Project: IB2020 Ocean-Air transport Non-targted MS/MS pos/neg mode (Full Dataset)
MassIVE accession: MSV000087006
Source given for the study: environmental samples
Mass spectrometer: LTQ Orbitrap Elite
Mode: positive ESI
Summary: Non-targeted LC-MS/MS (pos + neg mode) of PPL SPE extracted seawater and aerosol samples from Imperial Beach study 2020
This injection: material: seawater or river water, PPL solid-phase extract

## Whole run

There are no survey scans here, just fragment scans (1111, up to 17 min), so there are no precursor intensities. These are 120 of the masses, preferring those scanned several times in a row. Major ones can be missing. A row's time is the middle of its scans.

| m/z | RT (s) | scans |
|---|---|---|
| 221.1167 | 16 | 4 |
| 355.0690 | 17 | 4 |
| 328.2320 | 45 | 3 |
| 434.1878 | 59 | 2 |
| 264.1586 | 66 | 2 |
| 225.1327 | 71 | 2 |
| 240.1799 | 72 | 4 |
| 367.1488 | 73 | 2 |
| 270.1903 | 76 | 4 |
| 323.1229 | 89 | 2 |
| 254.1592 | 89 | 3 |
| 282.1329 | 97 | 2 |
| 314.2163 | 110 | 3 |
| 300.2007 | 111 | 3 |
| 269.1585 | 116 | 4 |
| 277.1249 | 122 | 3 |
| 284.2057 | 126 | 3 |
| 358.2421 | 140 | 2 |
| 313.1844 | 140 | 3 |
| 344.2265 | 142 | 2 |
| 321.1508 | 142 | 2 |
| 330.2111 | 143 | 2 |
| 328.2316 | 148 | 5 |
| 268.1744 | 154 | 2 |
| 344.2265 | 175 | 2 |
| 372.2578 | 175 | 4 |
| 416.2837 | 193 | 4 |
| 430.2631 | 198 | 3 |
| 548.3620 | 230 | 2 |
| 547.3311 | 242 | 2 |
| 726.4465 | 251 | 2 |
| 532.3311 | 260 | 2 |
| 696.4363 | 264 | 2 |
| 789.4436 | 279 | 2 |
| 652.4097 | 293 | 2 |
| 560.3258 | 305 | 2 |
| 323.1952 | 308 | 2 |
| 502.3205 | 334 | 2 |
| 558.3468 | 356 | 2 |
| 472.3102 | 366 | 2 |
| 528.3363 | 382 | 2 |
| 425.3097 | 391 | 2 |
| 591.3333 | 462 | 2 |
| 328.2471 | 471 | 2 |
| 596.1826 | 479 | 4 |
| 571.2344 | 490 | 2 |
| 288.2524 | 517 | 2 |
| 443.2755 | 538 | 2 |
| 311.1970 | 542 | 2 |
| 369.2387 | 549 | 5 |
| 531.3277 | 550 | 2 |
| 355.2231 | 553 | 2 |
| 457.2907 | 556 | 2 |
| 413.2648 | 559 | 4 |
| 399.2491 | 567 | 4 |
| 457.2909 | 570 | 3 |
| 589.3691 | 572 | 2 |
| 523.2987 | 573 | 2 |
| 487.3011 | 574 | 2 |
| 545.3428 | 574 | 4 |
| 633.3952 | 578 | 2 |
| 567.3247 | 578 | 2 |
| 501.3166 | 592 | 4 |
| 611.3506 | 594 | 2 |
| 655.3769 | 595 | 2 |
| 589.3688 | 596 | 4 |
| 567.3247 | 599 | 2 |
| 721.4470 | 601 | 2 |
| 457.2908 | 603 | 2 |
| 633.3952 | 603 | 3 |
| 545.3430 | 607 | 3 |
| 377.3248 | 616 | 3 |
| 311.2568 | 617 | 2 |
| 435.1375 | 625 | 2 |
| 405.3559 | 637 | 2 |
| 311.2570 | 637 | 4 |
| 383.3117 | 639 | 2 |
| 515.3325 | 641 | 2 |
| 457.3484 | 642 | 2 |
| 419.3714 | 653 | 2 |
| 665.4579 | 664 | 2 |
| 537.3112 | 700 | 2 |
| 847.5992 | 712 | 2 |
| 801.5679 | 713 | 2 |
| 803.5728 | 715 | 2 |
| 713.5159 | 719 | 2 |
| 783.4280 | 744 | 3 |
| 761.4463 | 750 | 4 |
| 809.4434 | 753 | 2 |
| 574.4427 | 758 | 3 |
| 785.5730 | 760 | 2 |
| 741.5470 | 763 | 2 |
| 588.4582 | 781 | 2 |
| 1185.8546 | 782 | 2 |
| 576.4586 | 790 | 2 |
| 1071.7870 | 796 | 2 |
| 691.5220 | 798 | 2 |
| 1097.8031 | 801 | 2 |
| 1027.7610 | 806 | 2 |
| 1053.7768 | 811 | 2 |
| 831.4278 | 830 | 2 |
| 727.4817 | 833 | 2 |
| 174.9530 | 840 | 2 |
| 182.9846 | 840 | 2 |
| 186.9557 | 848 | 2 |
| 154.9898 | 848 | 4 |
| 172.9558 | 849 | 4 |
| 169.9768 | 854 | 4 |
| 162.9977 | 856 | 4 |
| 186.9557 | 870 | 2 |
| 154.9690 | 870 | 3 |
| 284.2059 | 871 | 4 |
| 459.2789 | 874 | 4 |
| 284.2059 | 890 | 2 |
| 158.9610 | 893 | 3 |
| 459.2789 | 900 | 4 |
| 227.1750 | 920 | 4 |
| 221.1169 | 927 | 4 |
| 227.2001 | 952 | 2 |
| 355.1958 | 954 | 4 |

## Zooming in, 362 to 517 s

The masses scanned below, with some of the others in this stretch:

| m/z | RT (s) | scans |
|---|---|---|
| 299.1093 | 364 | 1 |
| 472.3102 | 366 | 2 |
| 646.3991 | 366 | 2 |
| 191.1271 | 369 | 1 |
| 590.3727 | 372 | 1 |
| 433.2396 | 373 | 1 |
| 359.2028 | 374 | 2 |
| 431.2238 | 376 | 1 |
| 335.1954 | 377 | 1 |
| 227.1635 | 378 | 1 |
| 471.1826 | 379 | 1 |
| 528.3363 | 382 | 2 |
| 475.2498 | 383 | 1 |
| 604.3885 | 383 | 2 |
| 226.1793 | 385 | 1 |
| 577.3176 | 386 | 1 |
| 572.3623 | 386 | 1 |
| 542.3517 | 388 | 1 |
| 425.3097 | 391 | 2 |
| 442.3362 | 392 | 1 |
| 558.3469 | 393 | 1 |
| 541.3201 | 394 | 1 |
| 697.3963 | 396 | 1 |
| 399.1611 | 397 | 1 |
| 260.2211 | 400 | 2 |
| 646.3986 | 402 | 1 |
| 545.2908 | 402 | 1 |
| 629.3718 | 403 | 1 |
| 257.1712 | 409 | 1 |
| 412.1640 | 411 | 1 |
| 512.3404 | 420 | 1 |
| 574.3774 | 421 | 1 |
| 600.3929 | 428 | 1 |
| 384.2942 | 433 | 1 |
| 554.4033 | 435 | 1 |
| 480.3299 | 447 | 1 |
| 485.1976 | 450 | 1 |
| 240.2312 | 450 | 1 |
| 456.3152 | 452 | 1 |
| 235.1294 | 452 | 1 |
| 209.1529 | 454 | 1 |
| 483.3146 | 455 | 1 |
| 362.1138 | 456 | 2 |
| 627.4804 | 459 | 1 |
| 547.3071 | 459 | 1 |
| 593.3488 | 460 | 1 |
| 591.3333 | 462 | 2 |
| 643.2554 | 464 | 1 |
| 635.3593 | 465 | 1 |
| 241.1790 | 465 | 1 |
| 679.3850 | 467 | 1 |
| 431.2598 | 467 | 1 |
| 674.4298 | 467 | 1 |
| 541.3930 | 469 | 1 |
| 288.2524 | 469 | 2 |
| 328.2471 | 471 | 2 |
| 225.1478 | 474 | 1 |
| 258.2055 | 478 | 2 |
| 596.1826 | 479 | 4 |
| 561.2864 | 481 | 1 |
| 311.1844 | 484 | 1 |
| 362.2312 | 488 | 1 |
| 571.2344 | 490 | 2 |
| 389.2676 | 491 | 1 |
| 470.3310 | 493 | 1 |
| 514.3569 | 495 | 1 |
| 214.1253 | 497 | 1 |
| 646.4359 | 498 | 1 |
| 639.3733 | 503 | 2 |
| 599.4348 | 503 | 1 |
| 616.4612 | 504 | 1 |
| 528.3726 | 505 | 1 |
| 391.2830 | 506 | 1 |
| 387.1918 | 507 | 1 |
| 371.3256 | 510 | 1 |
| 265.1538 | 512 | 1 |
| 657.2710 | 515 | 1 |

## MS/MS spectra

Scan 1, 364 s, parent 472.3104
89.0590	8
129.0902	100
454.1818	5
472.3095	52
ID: Likely formula C21H42O10 ([M+NH4]+, ion C21H46NO10+). A better scan would help confirm this. (p = 0.91).
Annotated peaks: 89.0590 C4H9O2+ | 129.0902 C7H13O2+ | 472.3095 C21H46NO10+ precursor

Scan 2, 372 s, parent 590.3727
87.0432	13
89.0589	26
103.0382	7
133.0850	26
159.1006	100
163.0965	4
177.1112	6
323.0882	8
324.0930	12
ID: Likely formula C26H52O13 ([M+NH4]+, ion C26H56NO13+). (p = 0.99).
Annotated peaks: 87.0432 C4H7O2+ | 89.0589 C4H9O2+ | 103.0382 C4H7O3+ | 133.0850 C6H13O3+ | 159.1006 C8H15O3+ | 177.1112 C8H17O4+
Structure candidates for C26H52O13 [M+NH4]+, most likely first: CCCCOC(=O)COCCOCCOCCOCCOCCOCCOCCOCCOCCOCCO (in silico): 0.14 | something else: 0.86

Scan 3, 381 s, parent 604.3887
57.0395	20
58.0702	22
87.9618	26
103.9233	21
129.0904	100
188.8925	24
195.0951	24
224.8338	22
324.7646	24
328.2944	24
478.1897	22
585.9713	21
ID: Composition C27H58NO13+; not identified further. A better scan would help confirm this.

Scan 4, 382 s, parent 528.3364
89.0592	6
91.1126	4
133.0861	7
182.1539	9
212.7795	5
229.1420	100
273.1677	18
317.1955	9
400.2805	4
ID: Ion formula probably C24H50NO11+. A better scan would help confirm this. (p = 0.72).
Annotated peaks: 89.0592 C4H9O2+ | 229.1420 C12H21O4+ | 273.1677 C14H25O5+
Structure candidates for C24H46O11 [M+NH4]+, most likely first: CCCCCCCCCCCCOC1OC(COC2OC(CO)C(O)C(O)C2O)C(O)C(O)C1O: 0.09 | CCCCCCCCCCC(C)OC1OC(CO)C(OC2OC(CO)C(O)C(O)C2O)C(O)C1O: 0.04 | CCCCCCCCCCCCOC1OC(CO)C(O)C(O)C1OC1OC(CO)C(O)C(O)C1O: 0.03 | CCCCCCCCCCCCOC1OC(CO)C(OC2OC(CO)C(O)C(O)C2O)C(O)C1O: 0.03 | something else: 0.81

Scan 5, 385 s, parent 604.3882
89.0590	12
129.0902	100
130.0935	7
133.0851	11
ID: Likely formula C27H54O13 ([M+NH4]+, ion C27H58NO13+). (p = 0.98).
Annotated peaks: 89.0590 C4H9O2+ | 129.0902 C7H13O2+ | 133.0851 C6H13O3+
Structure candidates for C27H54O13 [M+NH4]+, most likely first: CCC(C)C(=O)OCCOCCOCCOCCOCCOCCOCCOCCOCCOCCOCCO: 0.23 | CC(C)CC(=O)OCCOCCOCCOCCOCCOCCOCCOCCOCCOCCOCCO (in silico): 0.06 | CCCCC(=O)OCCOCCOCCOCCOCCOCCOCCOCCOCCOCCOCCO (in silico): 0.05 | something else: 0.66

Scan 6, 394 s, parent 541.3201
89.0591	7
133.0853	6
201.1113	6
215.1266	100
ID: Composition C25H49O12+; not identified further. This ion alone may not settle the call. (p = 0.93).
Annotated peaks: 89.0591 C4H9O2+ | 133.0853 C6H13O3+ | 201.1113 C10H17O4+ | 215.1266 C11H19O4+

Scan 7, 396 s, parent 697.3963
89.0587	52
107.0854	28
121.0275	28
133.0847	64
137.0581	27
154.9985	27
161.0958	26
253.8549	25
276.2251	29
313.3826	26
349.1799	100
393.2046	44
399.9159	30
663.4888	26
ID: Ion formula probably C31H62NaO15+. This ion alone may not settle the call.

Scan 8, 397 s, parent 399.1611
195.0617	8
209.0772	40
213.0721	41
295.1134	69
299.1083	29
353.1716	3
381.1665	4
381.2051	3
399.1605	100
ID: Likely formula C17H28O9 ([M+Na]+, ion C17H28NaO9+). (p = 0.97).
Annotated peaks: 195.0617 C8H12NaO4+ | 209.0772 C9H14NaO4+ (C8H14O5 lost) | 213.0721 C8H14NaO5+ (C9H14O4 lost) | 295.1134 C13H20NaO6+ (C4H8O3 lost) | 299.1083 C12H20NaO7+ (C5H8O2 lost) | 399.1605 C17H28NaO9+ precursor
Structure candidates for C17H28O9 [M+Na]+, most likely first: COC(=O)CC(C)OC(=O)CC(C)OC(=O)CC(C)OC(=O)CC(C)O (in silico): 0.20 | something else: 0.80

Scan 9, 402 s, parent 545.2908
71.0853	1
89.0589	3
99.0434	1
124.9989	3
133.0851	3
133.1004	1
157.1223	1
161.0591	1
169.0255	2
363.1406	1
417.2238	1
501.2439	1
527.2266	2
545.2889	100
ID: By mass alone: 133.1004 C10H13+, 133.0851 C6H13O3+, 99.0434 C5H7O2+, 89.0589 C4H9O2+, 71.0853 C5H11+. Commonly read as 133.0851 (polyethylene glycol unit), 89.0589 (polyethylene glycol unit), though other structures fit. Formula: undetermined. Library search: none.

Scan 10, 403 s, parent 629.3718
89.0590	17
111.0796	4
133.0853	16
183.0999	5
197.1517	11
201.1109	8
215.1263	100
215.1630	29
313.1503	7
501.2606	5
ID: Likely formula C29H56O14 ([M+H]+, ion C29H57O14+). (p = 0.94).
Annotated peaks: 89.0590 C4H9O2+ | 111.0796 C7H11O+ | 133.0853 C6H13O3+ | 183.0999 C10H15O3+ | 197.1517 C12H21O2+ | 201.1109 C10H17O4+ | 215.1263 C11H19O4+ | 215.1630 C12H23O3+
Structure candidates for C29H56O14 [M+H]+, most likely first: O=C(O)CCCCCCCC(=O)OCCOCCOCCOCCOCCOCCOCCOCCOCCOCCO (in silico): 0.14 | something else: 0.86

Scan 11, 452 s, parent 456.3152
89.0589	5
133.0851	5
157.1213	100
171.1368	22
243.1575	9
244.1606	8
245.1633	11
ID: [M+NH4]+ of C21H42O9; best candidate, uncertain: CCCCCCC(=O)OCCOCCOCCOCCOCCOCCOCCO. (p = 0.50).
Annotated peaks: 89.0589 C4H9O2+ | 133.0851 C6H13O3+ | 157.1213 C9H17O2+ | 171.1368 C10H19O2+ | 243.1575 C13H23O4+
Structure candidates for C21H42O9 [M+NH4]+, most likely first: CCCCCCC(=O)OCCOCCOCCOCCOCCOCCOCCO: 0.50 | something else: 0.50

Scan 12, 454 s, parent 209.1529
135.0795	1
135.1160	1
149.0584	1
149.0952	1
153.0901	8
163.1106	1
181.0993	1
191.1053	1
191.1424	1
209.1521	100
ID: Likely formula C13H20O2 ([M+H]+, ion C13H21O2+). (p = 0.81).
Annotated peaks: 135.0795 C9H11O+ (C4H10O lost) | 135.1160 C10H15+ (C3H6O2 lost) | 149.0952 C10H13O+ (C3H8O lost) | 153.0901 C9H13O2+ (C4H8 lost) | 163.1106 C11H15O+ (C2H6O lost) | 191.1424 C13H19O+ (H2O lost) | 209.1521 C13H21O2+ precursor

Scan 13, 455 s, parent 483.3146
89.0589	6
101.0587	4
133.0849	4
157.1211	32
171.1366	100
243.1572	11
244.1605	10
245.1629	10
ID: Ion formula probably C23H47O10+. (p = 0.87).
Annotated peaks: 89.0589 C4H9O2+ | 101.0587 C5H9O2+ | 133.0849 C6H13O3+ | 157.1211 C9H17O2+ | 171.1366 C10H19O2+ | 243.1572 C13H23O4+

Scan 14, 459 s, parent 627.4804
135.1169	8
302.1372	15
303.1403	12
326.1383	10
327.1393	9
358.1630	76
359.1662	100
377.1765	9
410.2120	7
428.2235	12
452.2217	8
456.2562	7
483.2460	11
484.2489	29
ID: Ion formula probably C36H67O8+. A better scan would help confirm this. Much of the strong signal is not assigned to this ion.

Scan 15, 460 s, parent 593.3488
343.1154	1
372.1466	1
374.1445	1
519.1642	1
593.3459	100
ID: Composition C27H54NaO12+; not identified further. This ion alone may not settle the call.

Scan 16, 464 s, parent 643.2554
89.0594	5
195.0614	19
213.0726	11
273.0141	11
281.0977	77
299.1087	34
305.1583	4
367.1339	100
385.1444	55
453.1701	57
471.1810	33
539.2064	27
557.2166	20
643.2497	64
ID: Likely CC(O)CC(=O)OC(C)CC(=O)OC(C)CC(=O)OC(C)CC(=O)OC(C)CC(=O)OC(C)CC(=O)OC(C)CC(=O)O (C28H44O15, [M+Na]+). (p = 0.78).
Annotated peaks: 89.0594 C4H9O2+ | 195.0614 C8H12NaO4+ | 213.0726 C8H14NaO5+ | 281.0977 C12H18NaO6+ | 299.1087 C12H20NaO7+ | 305.1583 C14H25O7+ (*C(C)OC(=O)CC(C)OC(=O)CC(C)OC(=O)CC(C)O) | 367.1339 C16H24NaO8+ | 385.1444 C16H26NaO9+ | 453.1701 C20H30NaO10+ (C8H14O5 lost) | 471.1810 C20H32NaO11+ (C8H12O4 lost) | 539.2064 C24H36NaO12+ (C4H8O3 lost) | 557.2166 C24H38NaO13+ (C4H6O2 lost) | 643.2497 C28H44NaO15+ precursor
Structure candidates for C28H44O15 [M+Na]+, most likely first: CC(O)CC(=O)OC(C)CC(=O)OC(C)CC(=O)OC(C)CC(=O)OC(C)CC(=O)OC(C)CC(=O)OC(C)CC(=O)O: 0.78 | something else: 0.22

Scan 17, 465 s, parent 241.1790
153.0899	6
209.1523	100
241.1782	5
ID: Likely formula C14H24O3 ([M+H]+, ion C14H25O3+). (p = 0.75).
Annotated peaks: 153.0899 C9H13O2+ (C5H12O lost) | 209.1523 C13H21O2+ (CH4O lost) | 241.1782 C14H25O3+ precursor

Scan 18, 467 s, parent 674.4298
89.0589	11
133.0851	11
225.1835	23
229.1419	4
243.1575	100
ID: Likely formula C31H60O14 ([M+NH4]+, ion C31H64NO14+). (p = 0.80).
Annotated peaks: 89.0589 C4H9O2+ | 133.0851 C6H13O3+ | 225.1835 C14H25O2+ | 229.1419 C12H21O4+ | 243.1575 C13H23O4+

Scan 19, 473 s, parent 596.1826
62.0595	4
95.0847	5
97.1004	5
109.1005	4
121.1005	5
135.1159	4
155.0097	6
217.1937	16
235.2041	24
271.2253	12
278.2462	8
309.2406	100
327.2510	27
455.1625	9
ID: By mass alone: 95.0847 C7H11+. Formula candidates: C22H35N3O14P+ 0.09. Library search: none.

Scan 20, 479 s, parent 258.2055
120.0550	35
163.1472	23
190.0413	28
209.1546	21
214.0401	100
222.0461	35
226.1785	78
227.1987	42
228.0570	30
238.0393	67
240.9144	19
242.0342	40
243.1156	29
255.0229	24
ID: Composition C14H28NO3+; not identified further. A better scan would help confirm this.

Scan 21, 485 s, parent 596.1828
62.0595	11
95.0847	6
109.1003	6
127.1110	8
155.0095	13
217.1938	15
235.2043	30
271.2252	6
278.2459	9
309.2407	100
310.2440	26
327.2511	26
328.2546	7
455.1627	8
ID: By mass alone: 127.1110 C8H15O+, 109.1003 C8H13+, 95.0847 C7H11+, 62.0595 C2H8NO+. Formula: undetermined. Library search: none.

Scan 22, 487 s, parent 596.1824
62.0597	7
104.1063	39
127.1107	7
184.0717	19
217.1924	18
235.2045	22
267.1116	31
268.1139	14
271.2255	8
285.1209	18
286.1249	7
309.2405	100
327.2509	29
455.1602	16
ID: By mass alone: 127.1107 C8H15O+, 104.1063 C5H14NO+, 62.0597 C2H8NO+. Commonly read as 104.1063 (choline), though other structures fit. Formula: undetermined. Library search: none.

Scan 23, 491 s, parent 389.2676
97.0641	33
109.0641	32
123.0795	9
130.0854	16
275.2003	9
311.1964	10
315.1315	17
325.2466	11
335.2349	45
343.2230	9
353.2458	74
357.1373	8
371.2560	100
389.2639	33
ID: [M+H]+ of C24H36O4; a weak lead is 12beta-Hydroxy-3-oxochol-4-en-24-oic Acid, CC(CCC(=O)O)C1CCC2C3CCC4=CC(=O)CCC4(C)C3CC(O)C12C or something close to it. (p = 0.51). Class: Steroids and steroid derivatives.
Annotated peaks: 97.0641 C6H9O+ | 109.0641 C7H9O+ | 123.0795 C8H11O+ | 335.2349 C24H31O+ (3 H2O lost) | 353.2458 C24H33O2+ (2 H2O lost) | 371.2560 C24H35O3+ (H2O lost) | 389.2639 C24H37O4+ precursor
Structure candidates for C24H36O4 [M+H]+, most likely first: 12beta-Hydroxy-3-oxochol-4-en-24-oic Acid, CC(CCC(=O)O)C1CCC2C3CCC4=CC(=O)CCC4(C)C3CC(O)C12C: 0.34 | 6beta-Hydroxy-3-oxochol-4-en-24-oic Acid, CC(CCC(=O)O)C1CCC2C3CC(O)C4=CC(=O)CCC4(C)C3CCC12C: 0.05 | something else: 0.61

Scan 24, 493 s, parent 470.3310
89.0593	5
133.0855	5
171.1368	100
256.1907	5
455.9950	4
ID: Likely CCCCCCCC(=O)OCCOCCOCCOCCOCCOCCOCCO (C22H44O9, [M+NH4]+). (p = 0.71).
Annotated peaks: 89.0593 C4H9O2+ (*CCOCCO) | 133.0855 C6H13O3+ (*CCOCCOCCO) | 171.1368 C10H19O2+ (*CCOC(=O)CCCCCCC)
Structure candidates for C22H44O9 [M+NH4]+, most likely first: CCCCCCCC(=O)OCCOCCOCCOCCOCCOCCOCCO: 0.71 | something else: 0.29

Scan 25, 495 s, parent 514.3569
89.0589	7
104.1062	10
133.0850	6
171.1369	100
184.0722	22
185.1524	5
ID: [M+NH4]+ of C24H48O10; best candidate, uncertain: CCCCCCCC(=O)OCCOCCOCCOCCOCCOCCOCCOCCO. (p = 0.65).
Annotated peaks: 89.0589 C4H9O2+ | 133.0850 C6H13O3+ | 171.1369 C10H19O2+ | 185.1524 C11H21O2+
Structure candidates for C24H48O10 [M+NH4]+, most likely first: CCCCCCCC(=O)OCCOCCOCCOCCOCCOCCOCCOCCO: 0.65 | something else: 0.35

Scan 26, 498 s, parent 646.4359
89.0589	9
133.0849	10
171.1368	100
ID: Likely CCCCCCCC(=O)OCCOCCOCCOCCOCCOCCOCCOCCOCCOCCOCCO (C30H60O13, [M+NH4]+). (p = 0.73).
Annotated peaks: 89.0589 C4H9O2+ (*CCOCCO) | 133.0849 C6H13O3+ (*CCOCCOCCO) | 171.1368 C10H19O2+ (*CCOC(=O)CCCCCCC)
Structure candidates for C30H60O13 [M+NH4]+, most likely first: CCCCCCCC(=O)OCCOCCOCCOCCOCCOCCOCCOCCOCCOCCOCCO: 0.73 | CCCCC(CC)C(=O)OCCOCCOCCOCCOCCOCCOCCOCCOCCOCCOCCO: 0.07 | something else: 0.20

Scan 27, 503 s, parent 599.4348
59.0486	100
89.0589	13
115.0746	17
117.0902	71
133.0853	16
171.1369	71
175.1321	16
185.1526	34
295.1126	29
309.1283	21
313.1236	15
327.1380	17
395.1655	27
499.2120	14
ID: Likely PPG (10), CC(O)COC(C)COC(C)COC(C)COC(C)COC(C)COC(C)COC(C)COC(C)COC(C)CO or a close isomer (C30H62O11, [M+H]+). (p = 0.75).
Annotated peaks: 59.0486 C3H7O+ | 89.0589 C4H9O2+ | 115.0746 C6H11O2+ | 117.0902 C6H13O2+ | 133.0853 C6H13O3+ | 171.1369 C10H19O2+ | 175.1321 C9H19O3+ | 185.1526 C11H21O2+
Structure candidates for C30H62O11 [M+H]+, most likely first: PPG (10), CC(O)COC(C)COC(C)COC(C)COC(C)COC(C)COC(C)COC(C)COC(C)COC(C)CO: 0.43 | CC(O)COC(C)COC(C)COC(C)COC(C)COCC(C)OCC(C)OCC(C)OCC(C)OCC(C)O: 0.20 | something else: 0.37

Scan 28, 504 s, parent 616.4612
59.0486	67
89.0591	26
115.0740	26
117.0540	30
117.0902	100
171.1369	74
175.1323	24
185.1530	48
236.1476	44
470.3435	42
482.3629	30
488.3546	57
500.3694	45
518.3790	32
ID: Comes out with scan 27, and the two masses fit one molecule, C30H62O11, as [M+H]+ there and [M+NH4]+ here. So this ion is probably C30H66NO11+.
Annotated peaks: 59.0486 C3H7O+ | 89.0591 C4H9O2+ | 115.0740 C6H11O2+ | 117.0540 C5H9O3+ | 117.0902 C6H13O2+ | 171.1369 C10H19O2+ | 175.1323 C9H19O3+ | 185.1530 C11H21O2+ | 236.1476 C10H22NO5+

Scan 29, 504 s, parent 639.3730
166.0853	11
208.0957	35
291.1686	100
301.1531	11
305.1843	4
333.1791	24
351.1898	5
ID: By mass alone: 166.0853 C9H12NO2+. Formula candidates: C35H51N4O7+ 0.23. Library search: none.

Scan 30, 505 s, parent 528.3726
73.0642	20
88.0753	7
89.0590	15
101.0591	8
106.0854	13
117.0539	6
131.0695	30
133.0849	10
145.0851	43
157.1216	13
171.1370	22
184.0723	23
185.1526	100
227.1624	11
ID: Likely formula C25H50O10 ([M+NH4]+, ion C25H54NO10+). A better scan would help confirm this. (p = 0.77).
Annotated peaks: 73.0642 C4H9O+ | 89.0590 C4H9O2+ | 101.0591 C5H9O2+ | 117.0539 C5H9O3+ | 131.0695 C6H11O3+ | 133.0849 C6H13O3+ | 145.0851 C7H13O3+ | 157.1216 C9H17O2+ | 171.1370 C10H19O2+ | 185.1526 C11H21O2+ | 227.1624 C13H23O3+

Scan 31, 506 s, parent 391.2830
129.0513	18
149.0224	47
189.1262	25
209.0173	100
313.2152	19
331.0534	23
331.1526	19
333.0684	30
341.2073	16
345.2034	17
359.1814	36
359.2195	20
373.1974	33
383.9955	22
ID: Likely formula C24H38O4 ([M+H]+, ion C24H39O4+).

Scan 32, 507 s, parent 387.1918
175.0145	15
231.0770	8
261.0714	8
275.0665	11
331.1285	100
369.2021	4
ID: Losses from the precursor: C4H8 to 331.1285. Formula candidates: C19H32O6P+ 0.45. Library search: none.

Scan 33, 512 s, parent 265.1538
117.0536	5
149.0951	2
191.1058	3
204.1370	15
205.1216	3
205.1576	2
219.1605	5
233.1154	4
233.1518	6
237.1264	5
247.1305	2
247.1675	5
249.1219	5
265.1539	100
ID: Ion formula probably C14H21N2O3+. A better scan would help confirm this.

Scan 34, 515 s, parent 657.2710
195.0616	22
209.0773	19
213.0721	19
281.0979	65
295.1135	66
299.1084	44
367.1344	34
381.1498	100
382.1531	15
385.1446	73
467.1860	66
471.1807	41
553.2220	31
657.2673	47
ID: Likely formula C29H46O15 ([M+Na]+, ion C29H46NaO15+). (p = 0.99).
Annotated peaks: 195.0616 C8H12NaO4+ | 209.0773 C9H14NaO4+ | 213.0721 C8H14NaO5+ | 281.0979 C12H18NaO6+ | 295.1135 C13H20NaO6+ | 299.1084 C12H20NaO7+ | 367.1344 C16H24NaO8+ | 381.1498 C17H26NaO8+ | 385.1446 C16H26NaO9+ | 467.1860 C21H32NaO10+ (C8H14O5 lost) | 471.1807 C20H32NaO11+ (C9H14O4 lost) | 553.2220 C25H38NaO12+ (C4H8O3 lost) | 657.2673 C29H46NaO15+ precursor
Structure candidates for C29H46O15 [M+Na]+, most likely first: COC(=O)CC(C)OC(=O)CC(C)OC(=O)CC(C)OC(=O)CC(C)OC(=O)CC(C)OC(=O)CC(C)OC(=O)CC(C)O (in silico): 0.18 | something else: 0.82

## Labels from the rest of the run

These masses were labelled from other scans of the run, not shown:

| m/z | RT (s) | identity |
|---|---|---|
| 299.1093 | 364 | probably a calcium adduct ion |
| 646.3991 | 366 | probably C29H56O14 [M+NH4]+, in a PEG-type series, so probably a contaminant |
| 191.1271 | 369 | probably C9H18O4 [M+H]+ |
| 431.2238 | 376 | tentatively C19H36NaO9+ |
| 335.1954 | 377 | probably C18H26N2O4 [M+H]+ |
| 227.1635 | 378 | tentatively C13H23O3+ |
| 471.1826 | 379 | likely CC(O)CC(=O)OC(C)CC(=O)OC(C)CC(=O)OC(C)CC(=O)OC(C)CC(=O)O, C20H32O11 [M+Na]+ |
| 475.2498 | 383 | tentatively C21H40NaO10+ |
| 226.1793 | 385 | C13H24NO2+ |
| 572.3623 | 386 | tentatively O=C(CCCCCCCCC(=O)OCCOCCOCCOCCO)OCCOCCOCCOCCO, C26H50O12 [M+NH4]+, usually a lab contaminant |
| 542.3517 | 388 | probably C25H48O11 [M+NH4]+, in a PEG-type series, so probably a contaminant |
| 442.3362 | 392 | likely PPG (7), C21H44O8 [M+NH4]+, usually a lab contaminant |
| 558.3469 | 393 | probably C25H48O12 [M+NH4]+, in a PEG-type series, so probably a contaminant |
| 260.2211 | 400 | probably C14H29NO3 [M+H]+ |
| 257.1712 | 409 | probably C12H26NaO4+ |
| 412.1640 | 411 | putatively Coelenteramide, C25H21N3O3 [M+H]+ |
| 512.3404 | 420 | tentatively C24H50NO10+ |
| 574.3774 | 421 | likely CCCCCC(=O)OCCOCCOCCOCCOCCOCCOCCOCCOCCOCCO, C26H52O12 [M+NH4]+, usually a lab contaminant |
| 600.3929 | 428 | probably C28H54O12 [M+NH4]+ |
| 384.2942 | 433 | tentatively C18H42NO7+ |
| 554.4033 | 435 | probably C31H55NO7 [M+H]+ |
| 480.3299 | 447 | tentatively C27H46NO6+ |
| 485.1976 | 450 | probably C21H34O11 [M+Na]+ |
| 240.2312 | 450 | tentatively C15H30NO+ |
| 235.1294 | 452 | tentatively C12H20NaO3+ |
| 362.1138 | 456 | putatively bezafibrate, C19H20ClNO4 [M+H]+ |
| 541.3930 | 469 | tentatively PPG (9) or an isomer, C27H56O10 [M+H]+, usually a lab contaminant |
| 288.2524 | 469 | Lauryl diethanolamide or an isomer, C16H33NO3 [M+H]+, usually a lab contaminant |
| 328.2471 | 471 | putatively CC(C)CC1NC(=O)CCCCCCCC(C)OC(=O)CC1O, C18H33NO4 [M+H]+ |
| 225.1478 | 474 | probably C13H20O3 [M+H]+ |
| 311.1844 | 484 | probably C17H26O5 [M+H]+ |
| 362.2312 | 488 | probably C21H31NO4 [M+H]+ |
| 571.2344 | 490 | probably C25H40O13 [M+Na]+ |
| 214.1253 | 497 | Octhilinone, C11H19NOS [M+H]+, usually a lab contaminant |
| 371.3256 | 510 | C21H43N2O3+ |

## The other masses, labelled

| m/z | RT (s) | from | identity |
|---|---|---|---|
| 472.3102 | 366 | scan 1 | probably C21H42O10 [M+NH4]+ |
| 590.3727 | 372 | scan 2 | probably C26H52O13 [M+NH4]+ |
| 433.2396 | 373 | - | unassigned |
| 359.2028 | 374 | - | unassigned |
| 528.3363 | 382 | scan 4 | tentatively C24H50NO11+ |
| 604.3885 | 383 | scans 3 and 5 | probably C27H54O13 [M+NH4]+ |
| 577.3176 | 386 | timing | probably [M+Na]+ of the molecule that gives 572.3623 (tentatively O=C(CCCCCCCCC(=O)OCCOCCOCCOCCO)OCCOCCOCCOCCO), usually a lab contaminant |
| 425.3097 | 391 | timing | probably [M+H]+ of the molecule that gives 442.3362 (likely PPG (7)), usually a lab contaminant |
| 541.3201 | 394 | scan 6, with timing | probably [M+H]+ of the molecule that gives 558.3469 (C25H48O12), in a PEG-type series, so probably a contaminant |
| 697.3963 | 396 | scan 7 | tentatively C31H62NaO15+ |
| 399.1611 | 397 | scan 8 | probably C17H28O9 [M+Na]+ |
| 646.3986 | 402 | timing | probably [M+NH4]+ of the molecule that gives 629.3718 (C29H56O14) |
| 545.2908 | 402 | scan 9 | unassigned |
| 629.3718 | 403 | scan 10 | probably C29H56O14 [M+H]+ |
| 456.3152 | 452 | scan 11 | tentatively CCCCCCC(=O)OCCOCCOCCOCCOCCOCCOCCO, C21H42O9 [M+NH4]+, usually a lab contaminant |
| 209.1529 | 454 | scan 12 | probably C13H20O2 [M+H]+ |
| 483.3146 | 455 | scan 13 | tentatively C23H47O10+ |
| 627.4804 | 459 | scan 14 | tentatively C36H67O8+ (the spectrum may be mixed) |
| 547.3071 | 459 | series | probably an ethoxylated polymer, one of a series 44.026 Da apart in neutral mass |
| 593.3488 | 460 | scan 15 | probably C27H54NaO12+ |
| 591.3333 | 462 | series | probably an ethoxylated polymer, one of a series 44.026 Da apart in neutral mass |
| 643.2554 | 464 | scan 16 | likely CC(O)CC(=O)OC(C)CC(=O)OC(C)CC(=O)OC(C)CC(=O)OC(C)CC(=O)OC(C)CC(=O)OC(C)CC(=O)O, C28H44O15 [M+Na]+, usually a lab contaminant |
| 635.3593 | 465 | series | probably an ethoxylated polymer, one of a series 44.026 Da apart in neutral mass |
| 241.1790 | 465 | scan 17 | probably C14H24O3 [M+H]+ |
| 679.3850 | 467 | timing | probably [M+Na]+ of the molecule that gives 674.4298 (C31H60O14) |
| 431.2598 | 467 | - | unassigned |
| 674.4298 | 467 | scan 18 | probably C31H60O14 [M+NH4]+ |
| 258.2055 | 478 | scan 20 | probably C14H28NO3+ |
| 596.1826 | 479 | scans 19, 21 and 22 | unassigned |
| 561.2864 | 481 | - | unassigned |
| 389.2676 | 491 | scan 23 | tentatively 12beta-Hydroxy-3-oxochol-4-en-24-oic Acid or an isomer, C24H36O4 [M+H]+ |
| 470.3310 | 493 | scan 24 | likely CCCCCCCC(=O)OCCOCCOCCOCCOCCOCCOCCO, C22H44O9 [M+NH4]+, usually a lab contaminant |
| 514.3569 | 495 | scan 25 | tentatively CCCCCCCC(=O)OCCOCCOCCOCCOCCOCCOCCOCCO, C24H48O10 [M+NH4]+, usually a lab contaminant |
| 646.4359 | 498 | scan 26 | likely CCCCCCCC(=O)OCCOCCOCCOCCOCCOCCOCCOCCOCCOCCOCCO, C30H60O13 [M+NH4]+, usually a lab contaminant |
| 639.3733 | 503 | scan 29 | unassigned |
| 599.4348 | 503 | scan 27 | likely PPG (10) or an isomer, C30H62O11 [M+H]+, usually a lab contaminant |
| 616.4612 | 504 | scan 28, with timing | probably [M+NH4]+ of the molecule that gives 599.4348 (likely PPG (10) or an isomer), usually a lab contaminant |
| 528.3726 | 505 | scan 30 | probably C25H50O10 [M+NH4]+ |
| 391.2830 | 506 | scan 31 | probably C24H38O4 [M+H]+ |
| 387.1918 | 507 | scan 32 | unassigned |
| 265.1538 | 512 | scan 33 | tentatively C14H21N2O3+ |
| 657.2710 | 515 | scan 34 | probably C29H46O15 [M+Na]+ |

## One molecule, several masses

- At 386 s, 2 masses probably come from one molecule, tentatively O=C(CCCCCCCCC(=O)OCCOCCOCCOCCO)OCCOCCOCCOCCO (C26H50O12), usually a lab contaminant: 572.3623 [M+NH4]+ and 577.3176 [M+Na]+.
- At 392 s, 2 masses probably come from one molecule, likely PPG (7) (C21H44O8), usually a lab contaminant: 442.3362 [M+NH4]+ and 425.3097 [M+H]+.
- At 393 s, 2 masses probably come from one molecule, C25H48O12, in a PEG-type series, so probably a contaminant: 558.3469 [M+NH4]+ and 541.3201 [M+H]+.
- At 403 s, 2 masses probably come from one molecule, C29H56O14: 629.3718 [M+H]+ and 646.3986 [M+NH4]+.
- At 467 s, 2 masses probably come from one molecule, C31H60O14: 674.4298 [M+NH4]+ and 679.3850 [M+Na]+.
- At 503 s, 2 masses probably come from one molecule, likely PPG (10) or an isomer (C30H62O11), usually a lab contaminant: 599.4348 [M+H]+ and 616.4612 [M+NH4]+.